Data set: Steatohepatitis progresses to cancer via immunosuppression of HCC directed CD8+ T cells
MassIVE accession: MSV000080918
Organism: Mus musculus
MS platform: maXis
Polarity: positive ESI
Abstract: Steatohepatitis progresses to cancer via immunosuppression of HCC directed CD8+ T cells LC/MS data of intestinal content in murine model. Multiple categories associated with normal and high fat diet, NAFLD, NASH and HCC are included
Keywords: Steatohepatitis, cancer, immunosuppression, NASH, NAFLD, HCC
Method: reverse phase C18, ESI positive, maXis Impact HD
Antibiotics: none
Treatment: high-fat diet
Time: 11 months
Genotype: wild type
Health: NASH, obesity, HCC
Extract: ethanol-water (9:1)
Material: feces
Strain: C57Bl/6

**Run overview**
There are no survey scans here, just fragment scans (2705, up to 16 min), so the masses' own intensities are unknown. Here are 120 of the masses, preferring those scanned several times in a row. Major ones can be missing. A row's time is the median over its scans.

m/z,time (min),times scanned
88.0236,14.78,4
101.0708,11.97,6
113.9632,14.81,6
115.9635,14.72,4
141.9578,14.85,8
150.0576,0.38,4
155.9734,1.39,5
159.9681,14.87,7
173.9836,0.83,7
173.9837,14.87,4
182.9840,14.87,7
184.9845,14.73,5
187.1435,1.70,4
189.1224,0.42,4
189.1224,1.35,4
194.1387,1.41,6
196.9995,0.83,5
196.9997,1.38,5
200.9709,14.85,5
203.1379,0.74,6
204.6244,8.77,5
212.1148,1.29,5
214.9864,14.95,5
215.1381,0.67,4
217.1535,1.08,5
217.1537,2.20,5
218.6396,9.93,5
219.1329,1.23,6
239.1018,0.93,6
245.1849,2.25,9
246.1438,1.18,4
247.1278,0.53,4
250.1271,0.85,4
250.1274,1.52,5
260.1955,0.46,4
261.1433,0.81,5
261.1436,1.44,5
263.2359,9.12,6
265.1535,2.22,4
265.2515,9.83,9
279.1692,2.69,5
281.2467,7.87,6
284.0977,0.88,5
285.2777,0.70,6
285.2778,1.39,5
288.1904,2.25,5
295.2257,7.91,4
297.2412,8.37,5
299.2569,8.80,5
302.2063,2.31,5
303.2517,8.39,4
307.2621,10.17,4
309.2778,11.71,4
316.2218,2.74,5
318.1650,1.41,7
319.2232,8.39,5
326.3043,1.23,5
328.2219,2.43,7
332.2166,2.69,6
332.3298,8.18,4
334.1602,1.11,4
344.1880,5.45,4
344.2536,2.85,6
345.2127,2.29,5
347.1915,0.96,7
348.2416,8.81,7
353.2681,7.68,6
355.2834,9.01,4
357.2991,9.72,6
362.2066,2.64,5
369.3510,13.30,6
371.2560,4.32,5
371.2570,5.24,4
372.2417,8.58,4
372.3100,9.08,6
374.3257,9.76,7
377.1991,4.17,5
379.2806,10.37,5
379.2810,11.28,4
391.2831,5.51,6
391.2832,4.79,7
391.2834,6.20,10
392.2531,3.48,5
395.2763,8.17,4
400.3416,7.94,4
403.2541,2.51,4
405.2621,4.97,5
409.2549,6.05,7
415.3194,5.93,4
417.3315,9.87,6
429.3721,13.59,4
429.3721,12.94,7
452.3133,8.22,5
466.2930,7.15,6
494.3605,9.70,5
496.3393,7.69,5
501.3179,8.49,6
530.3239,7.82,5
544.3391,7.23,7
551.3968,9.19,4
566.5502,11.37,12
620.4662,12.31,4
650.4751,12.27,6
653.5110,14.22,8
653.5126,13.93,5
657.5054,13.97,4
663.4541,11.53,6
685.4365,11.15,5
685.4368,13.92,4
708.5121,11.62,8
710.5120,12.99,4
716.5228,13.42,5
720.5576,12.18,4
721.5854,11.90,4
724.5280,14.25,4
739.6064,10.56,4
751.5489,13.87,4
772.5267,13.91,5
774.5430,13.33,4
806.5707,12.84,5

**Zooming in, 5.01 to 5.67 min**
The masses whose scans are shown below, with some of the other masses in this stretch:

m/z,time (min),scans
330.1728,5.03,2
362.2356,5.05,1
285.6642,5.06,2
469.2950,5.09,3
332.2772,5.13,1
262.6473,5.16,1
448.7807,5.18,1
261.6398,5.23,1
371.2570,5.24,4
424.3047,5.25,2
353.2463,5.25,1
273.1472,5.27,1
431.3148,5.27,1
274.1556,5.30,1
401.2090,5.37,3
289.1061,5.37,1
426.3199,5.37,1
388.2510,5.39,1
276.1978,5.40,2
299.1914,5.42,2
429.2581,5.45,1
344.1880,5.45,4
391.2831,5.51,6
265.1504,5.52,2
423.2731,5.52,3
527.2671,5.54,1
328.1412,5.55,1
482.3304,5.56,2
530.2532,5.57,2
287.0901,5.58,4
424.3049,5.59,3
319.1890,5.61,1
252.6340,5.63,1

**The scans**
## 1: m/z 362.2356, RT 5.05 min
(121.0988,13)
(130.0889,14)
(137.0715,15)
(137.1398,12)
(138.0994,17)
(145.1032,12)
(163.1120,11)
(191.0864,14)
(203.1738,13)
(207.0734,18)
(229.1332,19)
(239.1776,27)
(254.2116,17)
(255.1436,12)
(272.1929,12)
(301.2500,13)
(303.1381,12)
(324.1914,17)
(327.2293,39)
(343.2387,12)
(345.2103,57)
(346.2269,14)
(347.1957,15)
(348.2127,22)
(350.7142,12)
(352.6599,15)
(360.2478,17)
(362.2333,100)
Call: Mass differences fit NH3 to 345.2103. Low-mass fragments fit 163.1120 C11H15O+. No confident formula. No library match.

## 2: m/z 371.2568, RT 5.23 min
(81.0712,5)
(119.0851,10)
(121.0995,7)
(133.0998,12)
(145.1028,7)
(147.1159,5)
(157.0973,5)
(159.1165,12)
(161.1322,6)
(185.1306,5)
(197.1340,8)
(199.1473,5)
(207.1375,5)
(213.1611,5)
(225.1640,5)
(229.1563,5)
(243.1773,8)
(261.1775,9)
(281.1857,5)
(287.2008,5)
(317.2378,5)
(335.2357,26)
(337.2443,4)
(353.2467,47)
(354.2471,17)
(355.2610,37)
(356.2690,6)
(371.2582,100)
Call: Composition C24H35O3+; not identified further. (p = 1.00).
Peak assignments:
  119.0851 = C9H11+
  133.0998 = C10H13+
  147.1159 = C11H15+
  159.1165 = C12H15+
  161.1322 = C12H17+
  185.1306 = C14H17+ (C10H18O3 lost)
  199.1473 = C15H19+ (C9H16O3 lost)
  207.1375 = C13H19O2+ (C11H16O lost)
  225.1640 = C17H21+ (C7H14O3 lost)
  229.1563 = C16H21O+ (C8H14O2 lost)
  287.2008 = C19H27O2+ (C5H8O lost)
  335.2357 = C24H31O+ (2 H2O lost)
  353.2467 = C24H33O2+ (H2O lost)
  371.2582 = C24H35O3+ precursor

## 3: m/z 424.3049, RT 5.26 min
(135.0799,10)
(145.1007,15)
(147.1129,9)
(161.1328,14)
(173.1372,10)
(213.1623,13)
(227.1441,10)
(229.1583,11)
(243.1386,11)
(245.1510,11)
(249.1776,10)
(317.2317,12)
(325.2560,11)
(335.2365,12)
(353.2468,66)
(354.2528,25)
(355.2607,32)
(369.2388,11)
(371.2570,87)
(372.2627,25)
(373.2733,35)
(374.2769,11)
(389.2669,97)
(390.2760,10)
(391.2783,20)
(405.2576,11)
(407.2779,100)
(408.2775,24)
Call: Likely 3-alpha-7-beta-12-keto, CC(CCC(=O)O)C1CCC2C3C(O)CC4CC(O)CCC4(C)C3CC(=O)C12C or a close isomer (C24H38O5, [M+NH4]+). (p = 0.84). Class: Steroids and steroid derivatives.
Peak assignments:
  135.0799 = C9H11O+
  145.1007 = C11H13+
  161.1328 = C12H17+
  213.1623 = C16H21+
  227.1441 = C16H19O+
  229.1583 = C16H21O+
  317.2317 = C17H33O5+ (C7H9N lost)
  335.2365 = C24H31O+
  353.2468 = C24H33O2+
  371.2570 = C24H35O3+ (2 H2O + NH3 lost)
  389.2669 = C24H37O4+ (H2O + NH3 lost)
  390.2760 = C24H38O4+•
  407.2779 = C24H39O5+ (NH3 lost)
Candidates for C24H38O5 [M+NH4]+, with the chance of each:
  0.46 3-alpha-7-beta-12-keto, CC(CCC(=O)O)C1CCC2C3C(O)CC4CC(O)CCC4(C)C3CC(=O)C12C
  0.03 3alpha,12beta-Dihydroxy-11-oxo-5beta-cholan-24-oic Acid, CC(CCC(=O)O)C1CCC2C3CCC4CC(O)CCC4(C)C3C(=O)C(O)C12C
  0.51 something else

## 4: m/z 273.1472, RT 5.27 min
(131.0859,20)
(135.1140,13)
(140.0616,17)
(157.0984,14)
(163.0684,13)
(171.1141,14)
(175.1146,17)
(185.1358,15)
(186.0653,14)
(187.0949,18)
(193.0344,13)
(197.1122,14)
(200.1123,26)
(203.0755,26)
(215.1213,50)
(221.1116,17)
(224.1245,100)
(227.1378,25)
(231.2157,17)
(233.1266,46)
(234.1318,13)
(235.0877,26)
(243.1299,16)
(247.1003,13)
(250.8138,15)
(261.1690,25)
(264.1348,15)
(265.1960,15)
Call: Low-mass fragments fit 131.0859 C10H11+. No confident formula. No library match.

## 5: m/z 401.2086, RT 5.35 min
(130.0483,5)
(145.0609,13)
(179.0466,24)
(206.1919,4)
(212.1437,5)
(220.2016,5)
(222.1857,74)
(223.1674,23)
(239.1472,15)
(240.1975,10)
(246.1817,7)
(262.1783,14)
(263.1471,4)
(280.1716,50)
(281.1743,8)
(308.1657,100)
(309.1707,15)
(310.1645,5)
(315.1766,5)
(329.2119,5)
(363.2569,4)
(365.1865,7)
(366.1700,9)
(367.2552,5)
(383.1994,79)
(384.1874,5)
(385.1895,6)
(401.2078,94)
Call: Likely formula C19H32N2O5S ([M+H]+, ion C19H33N2O5S+). (p = 0.79).
Peak assignments:
  130.0483 = C5H8NO3+
  145.0609 = C5H9N2O3+
  212.1437 = C15H18N+
  222.1857 = C14H24NO+ (C5H9NO4S lost)
  223.1674 = C14H23O2+ (C5H10N2O3S lost)
  239.1472 = C14H23OS+ (C5H10N2O4 lost)
  262.1783 = C16H24NO2+ (C3H9NO3S lost)
  263.1471 = C16H23OS+ (C3H10N2O4 lost)
  280.1716 = C16H26NOS+ (C3H7NO4 lost)
  308.1657 = C17H26NO2S+ (C2H7NO3 lost)
  310.1645 = C16H24NO5+ (C3H9NS lost)
  329.2119 = C18H33O3S+ (CN2O2 lost)
  365.1865 = C19H29N2O3S+ (2 H2O lost)
  366.1700 = C19H28NO4S+ (H2O + NH3 lost)
  383.1994 = C19H31N2O4S+ (H2O lost)
  401.2078 = C19H33N2O5S+ precursor

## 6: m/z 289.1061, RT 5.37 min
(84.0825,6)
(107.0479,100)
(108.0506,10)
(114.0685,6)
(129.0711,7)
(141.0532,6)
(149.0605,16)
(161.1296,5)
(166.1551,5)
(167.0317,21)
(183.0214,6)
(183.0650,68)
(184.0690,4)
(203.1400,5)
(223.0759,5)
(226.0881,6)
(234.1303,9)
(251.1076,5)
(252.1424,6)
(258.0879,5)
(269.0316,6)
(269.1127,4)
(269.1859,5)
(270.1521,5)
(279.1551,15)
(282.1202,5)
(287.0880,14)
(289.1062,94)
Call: Likely formula C16H16O5 ([M+H]+, ion C16H17O5+). (p = 0.93). Class: Linear 1,3-diarylpropanoids.
Peak assignments:
  107.0479 = C7H7O+ (C9H10O4 lost)
  141.0532 = C7H9O3+ (C9H8O2 lost)
  149.0605 = C9H9O2+ (C7H8O3 lost)
  183.0650 = C9H11O4+ (C7H6O lost)
  223.0759 = C15H11O2+
  289.1062 = C16H17O5+ precursor
Candidates for C16H16O5 [M+H]+, with the chance of each:
  0.39 Asebogenin, COc1cc(O)c(C(=O)CCc2ccc(O)cc2)c(O)c1
  0.08 COc1cc(O)cc(O)c1C(=O)CCc1ccc(O)cc1
  0.53 something else

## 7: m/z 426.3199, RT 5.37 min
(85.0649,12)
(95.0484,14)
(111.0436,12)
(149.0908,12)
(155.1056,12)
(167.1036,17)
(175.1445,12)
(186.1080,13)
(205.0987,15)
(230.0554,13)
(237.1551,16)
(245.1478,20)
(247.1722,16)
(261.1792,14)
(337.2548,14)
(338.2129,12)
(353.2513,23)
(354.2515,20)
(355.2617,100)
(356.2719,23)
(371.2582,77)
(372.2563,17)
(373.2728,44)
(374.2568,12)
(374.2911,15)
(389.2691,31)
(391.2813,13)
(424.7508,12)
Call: [M+NH4]+ of C24H40O5; a weak lead is cholic acid, CC(CCC(=O)O)C1CCC2C3C(O)CC4CC(O)CCC4(C)C3CC(O)C12C or something close to it.

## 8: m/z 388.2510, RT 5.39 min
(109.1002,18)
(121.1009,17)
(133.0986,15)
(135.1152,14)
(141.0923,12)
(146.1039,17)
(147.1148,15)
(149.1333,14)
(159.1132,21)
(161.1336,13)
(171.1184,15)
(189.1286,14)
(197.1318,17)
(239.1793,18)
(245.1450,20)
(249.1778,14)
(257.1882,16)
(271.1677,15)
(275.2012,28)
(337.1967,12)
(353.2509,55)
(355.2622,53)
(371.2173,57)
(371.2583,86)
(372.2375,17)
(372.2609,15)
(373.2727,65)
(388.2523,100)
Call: Low-mass fragments fit 121.1009 C9H13+. No confident formula. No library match.

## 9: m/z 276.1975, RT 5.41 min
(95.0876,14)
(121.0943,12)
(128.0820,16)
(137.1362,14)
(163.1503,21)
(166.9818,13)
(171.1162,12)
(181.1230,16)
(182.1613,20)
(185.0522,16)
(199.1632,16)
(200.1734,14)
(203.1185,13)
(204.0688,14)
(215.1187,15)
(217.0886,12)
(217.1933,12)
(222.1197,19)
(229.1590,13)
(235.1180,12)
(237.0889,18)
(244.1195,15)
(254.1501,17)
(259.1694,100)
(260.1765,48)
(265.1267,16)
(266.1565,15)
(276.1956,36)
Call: Best ion formula, uncertain: C14H30NO2S+. A better scan would help confirm this. Much of the strong signal is not assigned to this ion.

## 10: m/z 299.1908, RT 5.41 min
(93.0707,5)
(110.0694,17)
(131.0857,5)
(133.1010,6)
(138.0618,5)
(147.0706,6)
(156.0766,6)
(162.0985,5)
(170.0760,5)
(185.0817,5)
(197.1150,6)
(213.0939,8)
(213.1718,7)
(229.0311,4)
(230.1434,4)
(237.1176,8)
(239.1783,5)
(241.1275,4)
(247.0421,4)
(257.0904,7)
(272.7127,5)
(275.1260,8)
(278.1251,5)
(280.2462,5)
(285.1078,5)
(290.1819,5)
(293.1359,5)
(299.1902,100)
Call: Low-mass fragments fit 93.0707 C7H9+. No confident formula. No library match.

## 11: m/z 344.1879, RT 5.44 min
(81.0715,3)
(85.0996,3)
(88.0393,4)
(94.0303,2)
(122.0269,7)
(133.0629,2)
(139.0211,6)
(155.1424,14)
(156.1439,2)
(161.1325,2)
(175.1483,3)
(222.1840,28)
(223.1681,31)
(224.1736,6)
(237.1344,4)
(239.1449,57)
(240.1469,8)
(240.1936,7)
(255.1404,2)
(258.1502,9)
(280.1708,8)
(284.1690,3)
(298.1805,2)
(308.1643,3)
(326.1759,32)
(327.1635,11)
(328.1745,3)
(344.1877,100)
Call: Likely formula C17H29NO4S ([M+H]+, ion C17H30NO4S+). (p = 0.81).
Peak assignments:
  88.0393 = C3H6NO2+
  122.0269 = C3H8NO2S+
  139.0211 = C7H7OS+
  155.1424 = C10H19O+ (C7H11NO3S lost)
  175.1483 = C13H19+ (C4H11NO4S lost)
  222.1840 = C14H24NO+ (C3H6O3S lost)
  223.1681 = C14H23O2+ (C3H7NO2S lost)
  239.1449 = C14H23OS+ (C3H7NO3 lost)
  240.1936 = C14H26NO2+ (C3H4O2S lost)
  258.1502 = C13H24NO2S+ (C4H6O2 lost)
  280.1708 = C16H26NOS+ (CH2O2 + H2O lost)
  284.1690 = C15H26NO2S+ (C2H4O2 lost)
  298.1805 = C16H28NO2S+ (CH2O2 lost)
  326.1759 = C17H28NO3S+ (H2O lost)
  327.1635 = C17H27O4S+ (NH3 lost)
  344.1877 = C17H30NO4S+ precursor

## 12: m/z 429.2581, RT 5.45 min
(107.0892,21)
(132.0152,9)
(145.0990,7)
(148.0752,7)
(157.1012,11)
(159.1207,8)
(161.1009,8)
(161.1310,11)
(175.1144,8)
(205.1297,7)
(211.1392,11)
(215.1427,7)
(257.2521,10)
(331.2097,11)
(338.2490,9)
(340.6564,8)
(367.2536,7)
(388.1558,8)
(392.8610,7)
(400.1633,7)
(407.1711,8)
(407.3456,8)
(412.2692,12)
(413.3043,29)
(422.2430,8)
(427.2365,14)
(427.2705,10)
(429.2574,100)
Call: Best ion formula, uncertain: C24H38NaO5+. A better scan would help confirm this.

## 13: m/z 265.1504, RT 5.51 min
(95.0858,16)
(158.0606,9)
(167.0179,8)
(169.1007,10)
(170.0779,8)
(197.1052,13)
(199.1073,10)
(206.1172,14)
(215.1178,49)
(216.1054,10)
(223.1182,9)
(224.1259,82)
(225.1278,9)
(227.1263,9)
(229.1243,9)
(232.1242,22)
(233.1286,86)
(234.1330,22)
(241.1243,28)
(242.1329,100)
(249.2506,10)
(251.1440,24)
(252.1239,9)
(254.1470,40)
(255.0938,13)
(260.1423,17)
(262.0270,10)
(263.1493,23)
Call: No confident formula. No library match.

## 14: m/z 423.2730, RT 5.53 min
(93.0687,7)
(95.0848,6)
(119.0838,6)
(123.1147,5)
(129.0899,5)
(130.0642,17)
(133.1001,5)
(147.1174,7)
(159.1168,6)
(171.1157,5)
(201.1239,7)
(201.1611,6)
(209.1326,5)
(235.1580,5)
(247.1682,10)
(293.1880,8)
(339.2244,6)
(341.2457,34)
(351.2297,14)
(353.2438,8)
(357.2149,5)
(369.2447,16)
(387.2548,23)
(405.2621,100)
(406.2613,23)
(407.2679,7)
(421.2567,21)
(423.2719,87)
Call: Likely formula C24H38O6 ([M+H]+, ion C24H39O6+). (p = 0.84).
Peak assignments:
  93.0687 = C7H9+
  95.0848 = C7H11+
  129.0899 = C7H13O2+
  133.1001 = C10H13+
  147.1174 = C11H15+
  159.1168 = C12H15+
  171.1157 = C13H15+
  209.1326 = C16H17+
  247.1682 = C16H23O2+ (C8H16O4 lost)
  293.1880 = C21H25O+
  341.2457 = C23H33O2+
  351.2297 = C24H31O2+
  387.2548 = C24H35O4+ (2 H2O lost)
  405.2621 = C24H37O5+ (H2O lost)
  423.2719 = C24H39O6+ precursor

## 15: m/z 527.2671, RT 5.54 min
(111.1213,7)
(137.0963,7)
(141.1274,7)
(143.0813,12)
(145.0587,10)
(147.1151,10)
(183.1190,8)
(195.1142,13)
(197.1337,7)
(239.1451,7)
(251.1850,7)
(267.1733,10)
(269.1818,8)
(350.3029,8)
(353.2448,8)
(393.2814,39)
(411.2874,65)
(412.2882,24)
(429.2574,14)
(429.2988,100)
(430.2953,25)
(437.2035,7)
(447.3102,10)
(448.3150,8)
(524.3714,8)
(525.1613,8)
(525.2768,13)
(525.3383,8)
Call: Best ion formula, uncertain: C27H43O8S+.

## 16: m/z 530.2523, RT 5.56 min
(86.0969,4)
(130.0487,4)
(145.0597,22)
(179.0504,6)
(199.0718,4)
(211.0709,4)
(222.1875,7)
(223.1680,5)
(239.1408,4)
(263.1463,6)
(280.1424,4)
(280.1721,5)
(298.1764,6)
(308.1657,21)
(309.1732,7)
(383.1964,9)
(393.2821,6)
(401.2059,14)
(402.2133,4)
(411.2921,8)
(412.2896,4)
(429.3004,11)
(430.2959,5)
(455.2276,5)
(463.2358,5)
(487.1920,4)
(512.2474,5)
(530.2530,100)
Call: Low-mass fragments fit 145.0597 C5H9N2O3+, 86.0969 C5H12N+. No confident formula. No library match.

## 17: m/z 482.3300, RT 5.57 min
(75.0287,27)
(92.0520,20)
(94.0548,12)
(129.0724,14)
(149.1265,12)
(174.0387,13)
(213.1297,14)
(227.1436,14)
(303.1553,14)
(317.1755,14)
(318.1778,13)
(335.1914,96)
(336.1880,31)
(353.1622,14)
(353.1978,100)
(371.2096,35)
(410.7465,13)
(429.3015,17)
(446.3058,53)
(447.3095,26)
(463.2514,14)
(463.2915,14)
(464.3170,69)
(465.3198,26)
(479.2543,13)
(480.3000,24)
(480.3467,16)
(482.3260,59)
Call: Composition C27H48NO4S+; not identified further. A better scan would help confirm this.

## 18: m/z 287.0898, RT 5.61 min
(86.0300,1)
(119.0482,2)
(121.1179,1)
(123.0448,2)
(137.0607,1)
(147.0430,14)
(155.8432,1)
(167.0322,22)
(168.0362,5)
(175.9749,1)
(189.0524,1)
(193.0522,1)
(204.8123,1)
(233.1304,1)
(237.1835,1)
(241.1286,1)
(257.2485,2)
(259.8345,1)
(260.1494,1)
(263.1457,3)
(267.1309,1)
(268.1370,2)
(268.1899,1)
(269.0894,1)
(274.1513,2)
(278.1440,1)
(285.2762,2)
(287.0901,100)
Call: [M+H]+ of C16H14O5; a weak lead is Sakuranetin, COc1cc(O)c2c(c1)OC(c1ccc(O)cc1)CC2=O or something close to it. (p = 0.56). Class: Flavonoids.
Peak assignments:
  119.0482 = C8H7O+ (C8H8O4 lost)
  123.0448 = C7H7O2+ (C9H8O3 lost)
  147.0430 = C9H7O2+ (C7H8O3 lost)
  167.0322 = C8H7O4+ (C8H8O lost)
  287.0901 = C16H15O5+ precursor
Candidates for C16H14O5 [M+H]+, with the chance of each:
  0.26 Sakuranetin, COc1cc(O)c2c(c1)OC(c1ccc(O)cc1)CC2=O
  0.07 COc1cc(O)cc2c1C(=O)CC(c1ccc(O)cc1)O2
  0.06 Poriol, Cc1c(O)cc2c(c1O)C(=O)CC(c1ccc(O)cc1)O2
  0.06 COc1cc(O)c2c(c1)C(=O)CC(c1ccc(O)cc1)O2
  0.55 something else

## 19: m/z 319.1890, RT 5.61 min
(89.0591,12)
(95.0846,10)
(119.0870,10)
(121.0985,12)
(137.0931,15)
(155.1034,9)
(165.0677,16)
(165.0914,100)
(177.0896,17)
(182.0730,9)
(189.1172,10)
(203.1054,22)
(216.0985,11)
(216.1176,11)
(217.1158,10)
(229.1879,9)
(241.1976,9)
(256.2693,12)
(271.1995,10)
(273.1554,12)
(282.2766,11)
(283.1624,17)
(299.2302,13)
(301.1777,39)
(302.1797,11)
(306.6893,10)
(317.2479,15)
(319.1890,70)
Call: Likely formula C19H26O4 ([M+H]+, ion C19H27O4+). (p = 0.78).
Peak assignments:
  95.0846 = C7H11+
  165.0914 = C10H13O2+ (C9H14O2 lost)
  177.0896 = C11H13O2+ (C8H14O2 lost)
  203.1054 = C13H15O2+ (C6H12O2 lost)
  301.1777 = C19H25O3+ (H2O lost)
  319.1890 = C19H27O4+ precursor

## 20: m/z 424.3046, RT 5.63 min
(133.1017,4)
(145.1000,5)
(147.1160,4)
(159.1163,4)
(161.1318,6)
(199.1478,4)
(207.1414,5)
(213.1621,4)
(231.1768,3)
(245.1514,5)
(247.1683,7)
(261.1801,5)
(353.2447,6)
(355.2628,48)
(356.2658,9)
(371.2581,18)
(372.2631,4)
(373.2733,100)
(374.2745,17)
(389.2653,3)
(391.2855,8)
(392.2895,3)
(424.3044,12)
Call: Best ion formula, uncertain: C24H42NO5+.

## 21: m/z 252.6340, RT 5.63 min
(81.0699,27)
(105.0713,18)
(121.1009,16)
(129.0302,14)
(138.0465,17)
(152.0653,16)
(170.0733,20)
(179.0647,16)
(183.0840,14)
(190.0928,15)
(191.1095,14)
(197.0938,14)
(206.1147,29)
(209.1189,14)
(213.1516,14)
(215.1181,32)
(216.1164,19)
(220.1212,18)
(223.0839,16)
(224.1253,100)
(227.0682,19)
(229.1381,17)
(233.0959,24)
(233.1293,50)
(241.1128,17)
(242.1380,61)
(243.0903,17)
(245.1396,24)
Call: No confident formula. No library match.

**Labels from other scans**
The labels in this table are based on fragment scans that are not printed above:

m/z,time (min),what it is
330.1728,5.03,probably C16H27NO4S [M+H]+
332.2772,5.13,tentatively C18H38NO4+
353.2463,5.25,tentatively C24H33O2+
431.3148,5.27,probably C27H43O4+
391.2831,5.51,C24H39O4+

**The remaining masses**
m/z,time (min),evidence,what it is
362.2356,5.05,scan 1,unknown
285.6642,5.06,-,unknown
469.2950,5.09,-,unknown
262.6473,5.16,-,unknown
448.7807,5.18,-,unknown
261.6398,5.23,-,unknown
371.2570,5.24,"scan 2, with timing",probably [M+H-2H2O]+ of the molecule that gives 424.3047 (likely 3-alpha-7-beta-12-keto or an isomer)
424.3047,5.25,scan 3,"likely 3-alpha-7-beta-12-keto or an isomer, C24H38O5 [M+NH4]+"
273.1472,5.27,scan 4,unknown
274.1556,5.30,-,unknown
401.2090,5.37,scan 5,probably C19H32N2O5S [M+H]+
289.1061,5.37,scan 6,probably C16H16O5 [M+H]+
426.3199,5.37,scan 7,"tentatively cholic acid or an isomer, C24H40O5 [M+NH4]+"
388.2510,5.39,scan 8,unknown
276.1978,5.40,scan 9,tentatively C14H30NO2S+ (the spectrum may be mixed)
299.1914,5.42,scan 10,unknown
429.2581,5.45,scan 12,tentatively C24H38NaO5+
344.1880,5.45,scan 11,probably C17H29NO4S [M+H]+
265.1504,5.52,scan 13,unknown
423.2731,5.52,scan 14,probably C24H38O6 [M+H]+
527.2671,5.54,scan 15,tentatively C27H43O8S+
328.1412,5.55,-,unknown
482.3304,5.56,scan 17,probably C27H48NO4S+
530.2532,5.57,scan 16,unknown
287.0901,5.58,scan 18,"tentatively Sakuranetin or an isomer, C16H14O5 [M+H]+"
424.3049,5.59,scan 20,tentatively C24H42NO5+
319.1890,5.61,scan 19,probably C19H26O4 [M+H]+
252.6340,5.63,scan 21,unknown

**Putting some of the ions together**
- At 5.25 min, 2 masses probably come from one molecule, likely 3-alpha-7-beta-12-keto or an isomer (C24H38O5): 424.3047 [M+NH4]+ and 371.2570 [M+H-2H2O]+.